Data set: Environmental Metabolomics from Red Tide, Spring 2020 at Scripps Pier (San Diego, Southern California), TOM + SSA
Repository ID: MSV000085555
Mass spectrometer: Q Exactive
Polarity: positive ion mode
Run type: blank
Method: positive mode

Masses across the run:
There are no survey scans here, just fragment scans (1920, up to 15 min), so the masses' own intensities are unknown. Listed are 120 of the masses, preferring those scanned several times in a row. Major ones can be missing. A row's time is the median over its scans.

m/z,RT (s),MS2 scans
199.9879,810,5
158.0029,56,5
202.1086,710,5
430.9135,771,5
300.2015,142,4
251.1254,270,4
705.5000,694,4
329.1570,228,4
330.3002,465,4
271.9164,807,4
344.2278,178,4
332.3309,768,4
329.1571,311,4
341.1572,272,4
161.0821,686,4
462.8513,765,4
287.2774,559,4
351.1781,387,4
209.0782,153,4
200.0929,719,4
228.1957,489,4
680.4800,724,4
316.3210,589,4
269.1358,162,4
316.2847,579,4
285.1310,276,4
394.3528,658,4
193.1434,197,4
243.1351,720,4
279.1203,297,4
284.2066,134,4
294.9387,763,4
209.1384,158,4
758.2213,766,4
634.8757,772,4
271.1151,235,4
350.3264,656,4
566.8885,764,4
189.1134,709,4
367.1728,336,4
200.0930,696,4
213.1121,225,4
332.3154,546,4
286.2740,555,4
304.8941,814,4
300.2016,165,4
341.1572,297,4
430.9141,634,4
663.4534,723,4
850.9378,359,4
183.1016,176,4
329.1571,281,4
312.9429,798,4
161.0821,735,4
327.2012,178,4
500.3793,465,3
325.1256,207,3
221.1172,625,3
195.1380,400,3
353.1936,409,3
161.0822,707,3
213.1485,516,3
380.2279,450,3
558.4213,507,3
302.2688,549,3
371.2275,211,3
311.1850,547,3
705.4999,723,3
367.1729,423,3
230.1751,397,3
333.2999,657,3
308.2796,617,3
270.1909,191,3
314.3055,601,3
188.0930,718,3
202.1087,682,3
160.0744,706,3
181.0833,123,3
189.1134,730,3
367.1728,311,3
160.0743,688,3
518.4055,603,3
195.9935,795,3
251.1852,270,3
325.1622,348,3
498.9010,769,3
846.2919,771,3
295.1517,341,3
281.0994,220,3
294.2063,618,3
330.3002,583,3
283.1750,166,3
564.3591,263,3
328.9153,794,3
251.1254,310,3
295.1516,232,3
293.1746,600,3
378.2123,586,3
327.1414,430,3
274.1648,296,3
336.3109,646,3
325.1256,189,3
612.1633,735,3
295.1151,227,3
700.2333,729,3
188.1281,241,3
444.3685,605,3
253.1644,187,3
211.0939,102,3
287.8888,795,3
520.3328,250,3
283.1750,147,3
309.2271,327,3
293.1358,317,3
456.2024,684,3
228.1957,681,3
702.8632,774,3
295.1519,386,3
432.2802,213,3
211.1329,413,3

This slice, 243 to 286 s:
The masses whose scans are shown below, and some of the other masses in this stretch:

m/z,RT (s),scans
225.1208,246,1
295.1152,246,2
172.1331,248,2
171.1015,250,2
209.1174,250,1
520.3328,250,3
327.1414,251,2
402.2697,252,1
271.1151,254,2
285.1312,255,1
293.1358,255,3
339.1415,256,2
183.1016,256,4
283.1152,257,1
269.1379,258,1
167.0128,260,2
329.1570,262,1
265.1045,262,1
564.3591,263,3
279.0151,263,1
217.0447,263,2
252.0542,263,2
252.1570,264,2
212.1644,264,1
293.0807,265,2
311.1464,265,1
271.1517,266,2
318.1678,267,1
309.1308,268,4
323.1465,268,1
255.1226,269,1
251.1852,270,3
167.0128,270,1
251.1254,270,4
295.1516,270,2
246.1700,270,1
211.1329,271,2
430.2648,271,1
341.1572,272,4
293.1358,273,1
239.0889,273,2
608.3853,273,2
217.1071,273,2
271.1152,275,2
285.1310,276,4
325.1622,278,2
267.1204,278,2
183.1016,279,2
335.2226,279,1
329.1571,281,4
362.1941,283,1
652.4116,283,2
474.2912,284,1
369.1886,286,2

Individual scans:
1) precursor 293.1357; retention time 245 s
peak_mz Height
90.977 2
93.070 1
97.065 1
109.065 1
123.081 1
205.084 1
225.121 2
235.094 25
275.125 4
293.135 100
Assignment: Likely formula C14H22O5 ([M+Na]+, ion C14H22NaO5+). (p = 0.79).
Fragment ions:
- 293.135 = precursor
- 235.094 = C11H16NaO4+
- 123.081 = C8H11O+
- 109.065 = C7H9O+
- 97.065 = C6H9O+
- 93.070 = C7H9+

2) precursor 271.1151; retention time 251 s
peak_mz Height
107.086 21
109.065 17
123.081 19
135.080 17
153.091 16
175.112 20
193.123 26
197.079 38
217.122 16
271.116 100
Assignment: Best ion formula, uncertain: C11H20NaO6+. A better scan would help confirm this. (p = 0.71).
Fragment ions:
- 271.116 = precursor
- 197.079 = C8H14NaO4+
- 153.091 = C9H13O2+
- 135.080 = C9H11O+
- 123.081 = C8H11O+
- 109.065 = C7H9O+
- 107.086 = C8H11+

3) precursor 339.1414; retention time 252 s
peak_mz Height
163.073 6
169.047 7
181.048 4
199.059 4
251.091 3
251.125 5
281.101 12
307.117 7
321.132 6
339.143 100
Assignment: Likely formula C15H24O7 ([M+Na]+, ion C15H24NaO7+). (p = 0.92).
Fragment ions:
- 339.143 = precursor
- 321.132 = C15H22NaO6+
- 307.117 = C14H20NaO6+
- 281.101 = C12H18NaO6+
- 251.091 = C11H16NaO5+
- 199.059 = C7H12NaO5+
- 181.048 = C7H10NaO4+
- 169.047 = C6H10NaO4+
- 163.073 = C8H12NaO2+

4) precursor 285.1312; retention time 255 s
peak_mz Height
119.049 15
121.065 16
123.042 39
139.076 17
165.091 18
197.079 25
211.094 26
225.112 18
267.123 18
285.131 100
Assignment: Best ion formula, uncertain: C12H22NaO6+. This ion alone may not settle the call. (p = 0.77).
Fragment ions:
- 285.131 = precursor
- 211.094 = C9H16NaO4+
- 197.079 = C8H14NaO4+
- 165.091 = C10H13O2+
- 139.076 = C8H11O2+
- 123.042 = C5H8NaO2+
- 121.065 = C8H9O+
- 119.049 = C8H7O+

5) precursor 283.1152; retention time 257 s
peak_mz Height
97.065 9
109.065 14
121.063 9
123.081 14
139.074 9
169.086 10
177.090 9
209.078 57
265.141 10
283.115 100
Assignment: Likely formula C12H20O6 ([M+Na]+, ion C12H20NaO6+). (p = 0.93).
Fragment ions:
- 283.115 = precursor
- 209.078 = C9H14NaO4+
- 169.086 = C9H13O3+
- 139.074 = C6H12NaO2+
- 123.081 = C8H11O+
- 121.063 = C6H10NaO+
- 109.065 = C7H9O+
- 97.065 = C6H9O+

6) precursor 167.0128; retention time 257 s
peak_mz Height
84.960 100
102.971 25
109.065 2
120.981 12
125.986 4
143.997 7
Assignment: Reads as inorganic or metal-containing ion. (p = 0.80)

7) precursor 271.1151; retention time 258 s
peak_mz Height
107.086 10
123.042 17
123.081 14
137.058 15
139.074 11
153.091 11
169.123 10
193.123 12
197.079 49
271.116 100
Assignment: Best ion formula, uncertain: C11H20NaO6+. (p = 0.73).
Fragment ions:
- 271.116 = precursor
- 197.079 = C8H14NaO4+
- 169.123 = C10H17O2+
- 153.091 = C9H13O2+
- 139.074 = C6H12NaO2+
- 137.058 = C6H10NaO2+
- 123.081 = C8H11O+
- 123.042 = C5H8NaO2+
- 107.086 = C8H11+

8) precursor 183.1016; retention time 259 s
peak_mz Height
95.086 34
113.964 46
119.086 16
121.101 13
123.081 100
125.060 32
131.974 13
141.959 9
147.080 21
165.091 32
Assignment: Likely formula C10H14O3 ([M+H]+, ion C10H15O3+). (p = 0.78).
Fragment ions:
- 165.091 = C10H13O2+
- 147.080 = C10H11O+
- 125.060 = C7H9O2+
- 123.081 = C8H11O+
- 121.101 = C9H13+
- 119.086 = C9H11+
- 95.086 = C7H11+

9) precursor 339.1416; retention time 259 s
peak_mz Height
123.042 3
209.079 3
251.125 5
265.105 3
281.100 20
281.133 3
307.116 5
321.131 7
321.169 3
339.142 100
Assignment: Likely formula C15H24O7 ([M+Na]+, ion C15H24NaO7+). (p = 0.88).
Fragment ions:
- 339.142 = precursor
- 321.131 = C15H22NaO6+
- 307.116 = C14H20NaO6+
- 281.100 = C12H18NaO6+
- 265.105 = C12H18NaO5+
- 209.079 = C9H14NaO4+
- 123.042 = C5H8NaO2+

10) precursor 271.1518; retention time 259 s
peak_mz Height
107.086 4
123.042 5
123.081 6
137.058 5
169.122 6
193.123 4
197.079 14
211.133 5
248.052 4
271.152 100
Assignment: Likely formula C12H24O5 ([M+Na]+, ion C12H24NaO5+). (p = 0.79).
Fragment ions:
- 271.152 = precursor
- 211.133 = C12H19O3+
- 197.079 = C8H14NaO4+
- 193.123 = C12H17O2+
- 169.122 = C10H17O2+
- 137.058 = C6H10NaO2+
- 123.081 = C8H11O+
- 123.042 = C5H8NaO2+
- 107.086 = C8H11+

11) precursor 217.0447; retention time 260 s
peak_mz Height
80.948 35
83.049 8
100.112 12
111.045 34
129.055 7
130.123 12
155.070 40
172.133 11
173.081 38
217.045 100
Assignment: Formula: undetermined. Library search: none.

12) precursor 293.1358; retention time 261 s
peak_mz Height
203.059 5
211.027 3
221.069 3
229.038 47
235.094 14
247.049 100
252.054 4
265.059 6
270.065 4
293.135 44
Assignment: Composition C14H22NaO5+; not identified further. A better scan would help confirm this. Much of the strong signal is not assigned to this ion.

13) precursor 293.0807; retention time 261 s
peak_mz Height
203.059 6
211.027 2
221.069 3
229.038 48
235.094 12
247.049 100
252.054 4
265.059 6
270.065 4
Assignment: Reads as metal adduct ion. (p = 0.62)

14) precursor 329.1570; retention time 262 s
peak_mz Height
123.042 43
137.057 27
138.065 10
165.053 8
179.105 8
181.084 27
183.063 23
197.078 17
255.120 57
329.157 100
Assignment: Likely formula C14H26O7 ([M+Na]+, ion C14H26NaO7+). (p = 0.80).
Fragment ions:
- 329.157 = precursor
- 255.120 = C11H20NaO5+
- 197.078 = C8H14NaO4+
- 183.063 = C7H12NaO4+
- 181.084 = C8H14NaO3+
- 179.105 = C9H16NaO2+
- 165.053 = C7H10NaO3+
- 137.057 = C6H10NaO2+
- 123.042 = C5H8NaO2+

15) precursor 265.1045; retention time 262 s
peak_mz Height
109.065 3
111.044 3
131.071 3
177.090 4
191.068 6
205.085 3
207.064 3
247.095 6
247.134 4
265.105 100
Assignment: Likely formula C12H18O5 ([M+Na]+, ion C12H18NaO5+). (p = 0.94).
Fragment ions:
- 265.105 = precursor
- 247.095 = C12H16NaO4+
- 207.064 = C9H12NaO4+
- 205.085 = C10H14NaO3+
- 191.068 = C9H12NaO3+
- 177.090 = C9H14NaO2+
- 131.071 = C6H11O3+
- 111.044 = C6H7O2+
- 109.065 = C7H9O+

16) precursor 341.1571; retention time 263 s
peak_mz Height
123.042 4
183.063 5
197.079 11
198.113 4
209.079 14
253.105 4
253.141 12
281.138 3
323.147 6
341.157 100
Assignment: Best ion formula, uncertain: C15H26NaO7+. (p = 0.86).
Fragment ions:
- 341.157 = precursor
- 323.147 = C15H24NaO6+
- 281.138 = C13H22NaO5+
- 253.141 = C12H22NaO4+
- 253.105 = C11H18NaO5+
- 209.079 = C9H14NaO4+
- 197.079 = C8H14NaO4+
- 183.063 = C7H12NaO4+
- 123.042 = C5H8NaO2+

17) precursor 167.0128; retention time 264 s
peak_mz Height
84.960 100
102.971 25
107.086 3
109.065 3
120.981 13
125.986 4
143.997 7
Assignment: Reads as inorganic or metal-containing ion. (p = 0.80)

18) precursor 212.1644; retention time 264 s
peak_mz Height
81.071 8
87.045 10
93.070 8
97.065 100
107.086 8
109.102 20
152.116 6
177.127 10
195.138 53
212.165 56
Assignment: Composition C12H22NO2+; not identified further. (p = 0.99).
Fragment ions:
- 212.165 = precursor
- 195.138 = C12H19O2+
- 177.127 = C12H17O+
- 109.102 = C8H13+
- 107.086 = C8H11+
- 97.065 = C6H9O+
- 93.070 = C7H9+
- 87.045 = C4H7O2+
- 81.071 = C6H9+

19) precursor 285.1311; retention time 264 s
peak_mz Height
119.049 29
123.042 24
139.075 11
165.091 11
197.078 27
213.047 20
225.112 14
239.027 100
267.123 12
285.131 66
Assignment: Best ion formula, uncertain: C12H22NaO6+. This ion alone may not settle the call.

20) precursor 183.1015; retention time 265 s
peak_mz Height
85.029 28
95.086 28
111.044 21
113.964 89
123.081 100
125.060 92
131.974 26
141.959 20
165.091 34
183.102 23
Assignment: Likely formula C10H14O3 ([M+H]+, ion C10H15O3+). (p = 0.81).
Fragment ions:
- 183.102 = precursor
- 165.091 = C10H13O2+
- 125.060 = C7H9O2+
- 123.081 = C8H11O+
- 111.044 = C6H7O2+
- 95.086 = C7H11+
- 85.029 = C4H5O2+

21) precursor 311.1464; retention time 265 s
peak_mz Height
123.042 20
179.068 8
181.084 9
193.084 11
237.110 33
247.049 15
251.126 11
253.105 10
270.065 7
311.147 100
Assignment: Likely formula C14H24O6 ([M+Na]+, ion C14H24NaO6+). (p = 0.80).
Fragment ions:
- 311.147 = precursor
- 253.105 = C11H18NaO5+
- 251.126 = C12H20NaO4+
- 237.110 = C11H18NaO4+
- 193.084 = C9H14NaO3+
- 181.084 = C8H14NaO3+
- 179.068 = C8H12NaO3+
- 123.042 = C5H8NaO2+

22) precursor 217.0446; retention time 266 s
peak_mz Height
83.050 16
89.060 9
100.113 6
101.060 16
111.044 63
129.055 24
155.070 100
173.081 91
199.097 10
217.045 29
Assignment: Formula: undetermined. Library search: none.

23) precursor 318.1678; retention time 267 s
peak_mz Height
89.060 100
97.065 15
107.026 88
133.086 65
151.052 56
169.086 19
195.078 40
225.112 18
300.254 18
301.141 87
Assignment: [M+NH4]+ of C12H25ClO6; best candidate, uncertain: OCCOCCOCCOCCOCCOCCCl. (p = 0.53).
Possible structures for C12H25ClO6 [M+NH4]+ (probability):
- OCCOCCOCCOCCOCCOCCCl: 0.53
- something else: 0.47
Fragment ions:
- 301.141 = C12H26ClO6+
- 169.086 = C9H13O3+
- 151.052 = C6H12ClO2+
- 133.086 = C6H13O3+
- 107.026 = C4H8ClO+
- 97.065 = C6H9O+
- 89.060 = C4H9O2+

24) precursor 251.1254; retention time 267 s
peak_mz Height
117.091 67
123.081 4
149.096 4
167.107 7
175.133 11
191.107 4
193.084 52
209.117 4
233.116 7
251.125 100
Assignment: Likely formula C12H20O4 ([M+Na]+, ion C12H20NaO4+). (p = 0.82).
Fragment ions:
- 251.125 = precursor
- 233.116 = C12H18NaO3+
- 209.117 = C12H17O3+
- 193.084 = C9H14NaO3+
- 191.107 = C12H15O2+
- 175.133 = C9H19O3+
- 167.107 = C10H15O2+
- 149.096 = C10H13O+
- 123.081 = C8H11O+
- 117.091 = C6H13O2+

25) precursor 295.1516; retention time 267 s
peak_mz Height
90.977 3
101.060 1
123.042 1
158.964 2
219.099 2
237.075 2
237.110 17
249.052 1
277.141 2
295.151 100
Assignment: Best ion formula, uncertain: C14H24NaO5+. (p = 0.64).
Fragment ions:
- 295.151 = precursor
- 277.141 = C14H22NaO4+
- 237.110 = C11H18NaO4+
- 237.075 = C10H14NaO5+
- 219.099 = C11H16NaO3+
- 123.042 = C5H8NaO2+
- 101.060 = C5H9O2+

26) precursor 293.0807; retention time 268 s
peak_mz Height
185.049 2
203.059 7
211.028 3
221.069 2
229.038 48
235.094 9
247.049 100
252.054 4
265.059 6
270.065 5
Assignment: Reads as metal adduct ion. (p = 0.62)

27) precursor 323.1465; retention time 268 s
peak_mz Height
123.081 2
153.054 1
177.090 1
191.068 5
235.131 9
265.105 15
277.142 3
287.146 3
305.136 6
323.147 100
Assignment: Likely formula C15H24O6 ([M+Na]+, ion C15H24NaO6+). (p = 0.89).
Fragment ions:
- 323.147 = precursor
- 305.136 = C15H22NaO5+
- 277.142 = C14H22NaO4+
- 235.131 = C12H20NaO3+
- 191.068 = C9H12NaO3+
- 177.090 = C9H14NaO2+
- 123.081 = C8H11O+

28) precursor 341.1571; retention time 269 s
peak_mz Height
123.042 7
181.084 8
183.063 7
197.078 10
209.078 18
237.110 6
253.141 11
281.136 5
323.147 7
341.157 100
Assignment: Best ion formula, uncertain: C15H26NaO7+. (p = 0.60).
Fragment ions:
- 341.157 = precursor
- 323.147 = C15H24NaO6+
- 253.141 = C12H22NaO4+
- 237.110 = C11H18NaO4+
- 209.078 = C9H14NaO4+
- 197.078 = C8H14NaO4+
- 183.063 = C7H12NaO4+
- 181.084 = C8H14NaO3+
- 123.042 = C5H8NaO2+

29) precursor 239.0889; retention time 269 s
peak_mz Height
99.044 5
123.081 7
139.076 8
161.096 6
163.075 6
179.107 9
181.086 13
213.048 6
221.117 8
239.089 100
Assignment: Likely formula C10H16O5 ([M+Na]+, ion C10H16NaO5+). (p = 0.78).
Fragment ions:
- 239.089 = precursor
- 181.086 = C10H13O3+
- 163.075 = C10H11O2+
- 139.076 = C8H11O2+
- 123.081 = C8H11O+
- 99.044 = C5H7O2+

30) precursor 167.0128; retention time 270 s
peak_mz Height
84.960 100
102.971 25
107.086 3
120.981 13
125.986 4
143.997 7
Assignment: Reads as inorganic or metal-containing ion. (p = 0.80)

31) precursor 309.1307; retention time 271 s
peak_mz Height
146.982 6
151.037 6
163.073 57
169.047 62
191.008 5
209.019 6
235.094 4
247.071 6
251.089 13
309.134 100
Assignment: Mass differences fit C6H10O4 to 163.073. Formula: undetermined. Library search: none.

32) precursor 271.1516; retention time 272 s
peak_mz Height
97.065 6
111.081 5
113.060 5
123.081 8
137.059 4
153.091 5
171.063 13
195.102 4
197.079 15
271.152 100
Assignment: Candidate ion formulas, none certain: C12H24NaO5+ 0.43. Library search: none.

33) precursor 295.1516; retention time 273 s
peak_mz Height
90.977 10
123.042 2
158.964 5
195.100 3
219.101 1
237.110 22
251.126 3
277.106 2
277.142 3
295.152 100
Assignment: Best ion formula, uncertain: C14H24NaO5+. (p = 0.58).
Fragment ions:
- 295.152 = precursor
- 277.142 = C14H22NaO4+
- 251.126 = C12H20NaO4+
- 237.110 = C11H18NaO4+
- 219.101 = C11H16NaO3+
- 195.100 = C9H16NaO3+
- 123.042 = C5H8NaO2+

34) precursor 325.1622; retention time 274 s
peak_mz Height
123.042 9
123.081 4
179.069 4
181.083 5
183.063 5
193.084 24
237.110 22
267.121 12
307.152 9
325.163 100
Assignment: Likely formula C15H26O6 ([M+Na]+, ion C15H26NaO6+). (p = 0.75).
Fragment ions:
- 325.163 = precursor
- 307.152 = C15H24NaO5+
- 267.121 = C12H20NaO5+
- 237.110 = C11H18NaO4+
- 193.084 = C9H14NaO3+
- 183.063 = C7H12NaO4+
- 181.083 = C8H14NaO3+
- 179.069 = C8H12NaO3+
- 123.081 = C8H11O+
- 123.042 = C5H8NaO2+

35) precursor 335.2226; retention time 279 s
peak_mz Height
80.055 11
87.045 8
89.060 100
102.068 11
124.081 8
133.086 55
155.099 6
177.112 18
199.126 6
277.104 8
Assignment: Likely formula C20H30O4 ([M+H]+, ion C20H31O4+). (p = 0.77).
Possible structures for C20H30O4 [M+H]+ (probability):
- Prostaglandin J2, CCCCCC(O)C=CC1C(=O)C=CC1CC=CCCCC(=O)O: 0.28
- something else: 0.72
Fragment ions:
- 87.045 = C4H7O2+

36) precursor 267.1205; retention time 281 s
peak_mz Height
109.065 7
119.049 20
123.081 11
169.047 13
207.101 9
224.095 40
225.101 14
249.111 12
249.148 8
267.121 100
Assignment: Likely formula C12H20O5 ([M+Na]+, ion C12H20NaO5+). A better scan would help confirm this. (p = 0.79).
Fragment ions:
- 267.121 = precursor
- 249.111 = C12H18NaO4+
- 169.047 = C6H10NaO4+
- 123.081 = C8H11O+
- 119.049 = C8H7O+
- 109.065 = C7H9O+

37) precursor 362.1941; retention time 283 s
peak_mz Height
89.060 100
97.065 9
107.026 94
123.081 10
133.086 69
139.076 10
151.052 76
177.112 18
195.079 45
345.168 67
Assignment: [M+NH4]+ of C14H29ClO7; best candidate, uncertain: OCCOCCOCCOCCOCCOCCOCCCl. (p = 0.53). Class: Organooxygen compounds. A better scan would help confirm this.
Possible structures for C14H29ClO7 [M+NH4]+ (probability):
- OCCOCCOCCOCCOCCOCCOCCCl: 0.53
- something else: 0.47
Fragment ions:
- 345.168 = C14H30ClO7+
- 195.079 = C8H16ClO3+
- 177.112 = C8H17O4+
- 151.052 = C6H12ClO2+
- 139.076 = C8H11O2+
- 133.086 = C6H13O3+
- 123.081 = C8H11O+
- 107.026 = C4H8ClO+
- 97.065 = C6H9O+
- 89.060 = C4H9O2+

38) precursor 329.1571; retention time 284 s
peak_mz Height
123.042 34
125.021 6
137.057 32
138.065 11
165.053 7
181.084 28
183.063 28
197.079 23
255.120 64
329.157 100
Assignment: Likely formula C14H26O7 ([M+Na]+, ion C14H26NaO7+). (p = 0.81).
Fragment ions:
- 329.157 = precursor
- 255.120 = C11H20NaO5+
- 197.079 = C8H14NaO4+
- 183.063 = C7H12NaO4+
- 181.084 = C8H14NaO3+
- 165.053 = C7H10NaO3+
- 137.057 = C6H10NaO2+
- 125.021 = C4H6NaO3+
- 123.042 = C5H8NaO2+

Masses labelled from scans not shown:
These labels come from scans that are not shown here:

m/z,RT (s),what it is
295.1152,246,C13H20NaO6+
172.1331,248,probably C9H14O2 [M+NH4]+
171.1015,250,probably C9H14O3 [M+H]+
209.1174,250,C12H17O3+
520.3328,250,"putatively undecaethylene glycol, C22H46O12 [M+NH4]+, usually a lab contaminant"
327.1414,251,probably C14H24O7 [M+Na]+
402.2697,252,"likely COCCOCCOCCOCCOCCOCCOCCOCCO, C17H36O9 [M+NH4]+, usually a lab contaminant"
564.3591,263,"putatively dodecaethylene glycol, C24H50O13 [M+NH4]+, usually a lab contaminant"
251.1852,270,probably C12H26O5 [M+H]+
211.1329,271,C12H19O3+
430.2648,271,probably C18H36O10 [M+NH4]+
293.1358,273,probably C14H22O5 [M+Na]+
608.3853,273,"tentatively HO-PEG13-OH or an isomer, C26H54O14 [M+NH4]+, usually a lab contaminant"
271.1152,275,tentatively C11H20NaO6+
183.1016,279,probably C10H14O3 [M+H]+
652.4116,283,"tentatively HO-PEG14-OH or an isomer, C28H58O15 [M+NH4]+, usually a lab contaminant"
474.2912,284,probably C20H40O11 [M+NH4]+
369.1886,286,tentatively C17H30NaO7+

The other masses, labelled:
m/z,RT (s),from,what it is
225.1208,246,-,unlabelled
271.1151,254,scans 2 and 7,tentatively C11H20NaO6+
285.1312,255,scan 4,tentatively C12H22NaO6+
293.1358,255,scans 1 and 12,probably C14H22O5 [M+Na]+
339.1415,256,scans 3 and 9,probably C15H24O7 [M+Na]+
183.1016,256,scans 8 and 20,probably C10H14O3 [M+H]+
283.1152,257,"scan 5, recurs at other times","probably C12H20O6 [M+Na]+ (perhaps background, or a peak's tail)"
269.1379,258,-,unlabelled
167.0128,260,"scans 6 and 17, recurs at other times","probably an inorganic or metal-containing ion (perhaps background, or a peak's tail)"
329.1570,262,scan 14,probably C14H26O7 [M+Na]+
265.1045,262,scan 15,probably C12H18O5 [M+Na]+
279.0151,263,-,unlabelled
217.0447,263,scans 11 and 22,unlabelled
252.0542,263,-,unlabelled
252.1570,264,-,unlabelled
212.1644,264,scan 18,C12H22NO2+
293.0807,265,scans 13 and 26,probably a metal adduct ion
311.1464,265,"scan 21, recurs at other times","probably C14H24O6 [M+Na]+ (perhaps background, or a peak's tail)"
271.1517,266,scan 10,probably C12H24O5 [M+Na]+
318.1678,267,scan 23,"tentatively OCCOCCOCCOCCOCCOCCCl, C12H25ClO6 [M+NH4]+, usually a lab contaminant"
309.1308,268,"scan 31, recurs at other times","unlabelled (perhaps background, or a peak's tail)"
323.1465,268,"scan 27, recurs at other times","probably C15H24O6 [M+Na]+ (perhaps background, or a peak's tail)"
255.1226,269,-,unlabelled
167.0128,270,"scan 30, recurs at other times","probably an inorganic or metal-containing ion (perhaps background, or a peak's tail)"
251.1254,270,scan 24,probably C12H20O4 [M+Na]+
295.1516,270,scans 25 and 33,tentatively C14H24NaO5+
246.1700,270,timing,probably [M+NH4]+ of the molecule that gives 251.1254 (C12H20O4)
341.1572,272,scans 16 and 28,tentatively C15H26NaO7+
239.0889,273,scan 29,probably C10H16O5 [M+Na]+
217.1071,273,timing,probably [M+H]+ of the molecule that gives 239.0889 (C10H16O5)
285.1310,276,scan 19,tentatively C12H22NaO6+
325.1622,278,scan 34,probably C15H26O6 [M+Na]+
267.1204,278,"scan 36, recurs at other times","probably C12H20O5 [M+Na]+ (perhaps background, or a peak's tail)"
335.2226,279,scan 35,probably C20H30O4 [M+H]+
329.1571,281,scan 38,probably C14H26O7 [M+Na]+
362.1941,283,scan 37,"tentatively OCCOCCOCCOCCOCCOCCOCCCl, C14H29ClO7 [M+NH4]+, usually a lab contaminant"

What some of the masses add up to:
- At 270 s, 2 masses probably come from one molecule, C12H20O4: 251.1254 [M+Na]+ and 246.1700 [M+NH4]+.
- At 273 s, 2 masses probably come from one molecule, C10H16O5: 239.0889 [M+Na]+ and 217.1071 [M+H]+.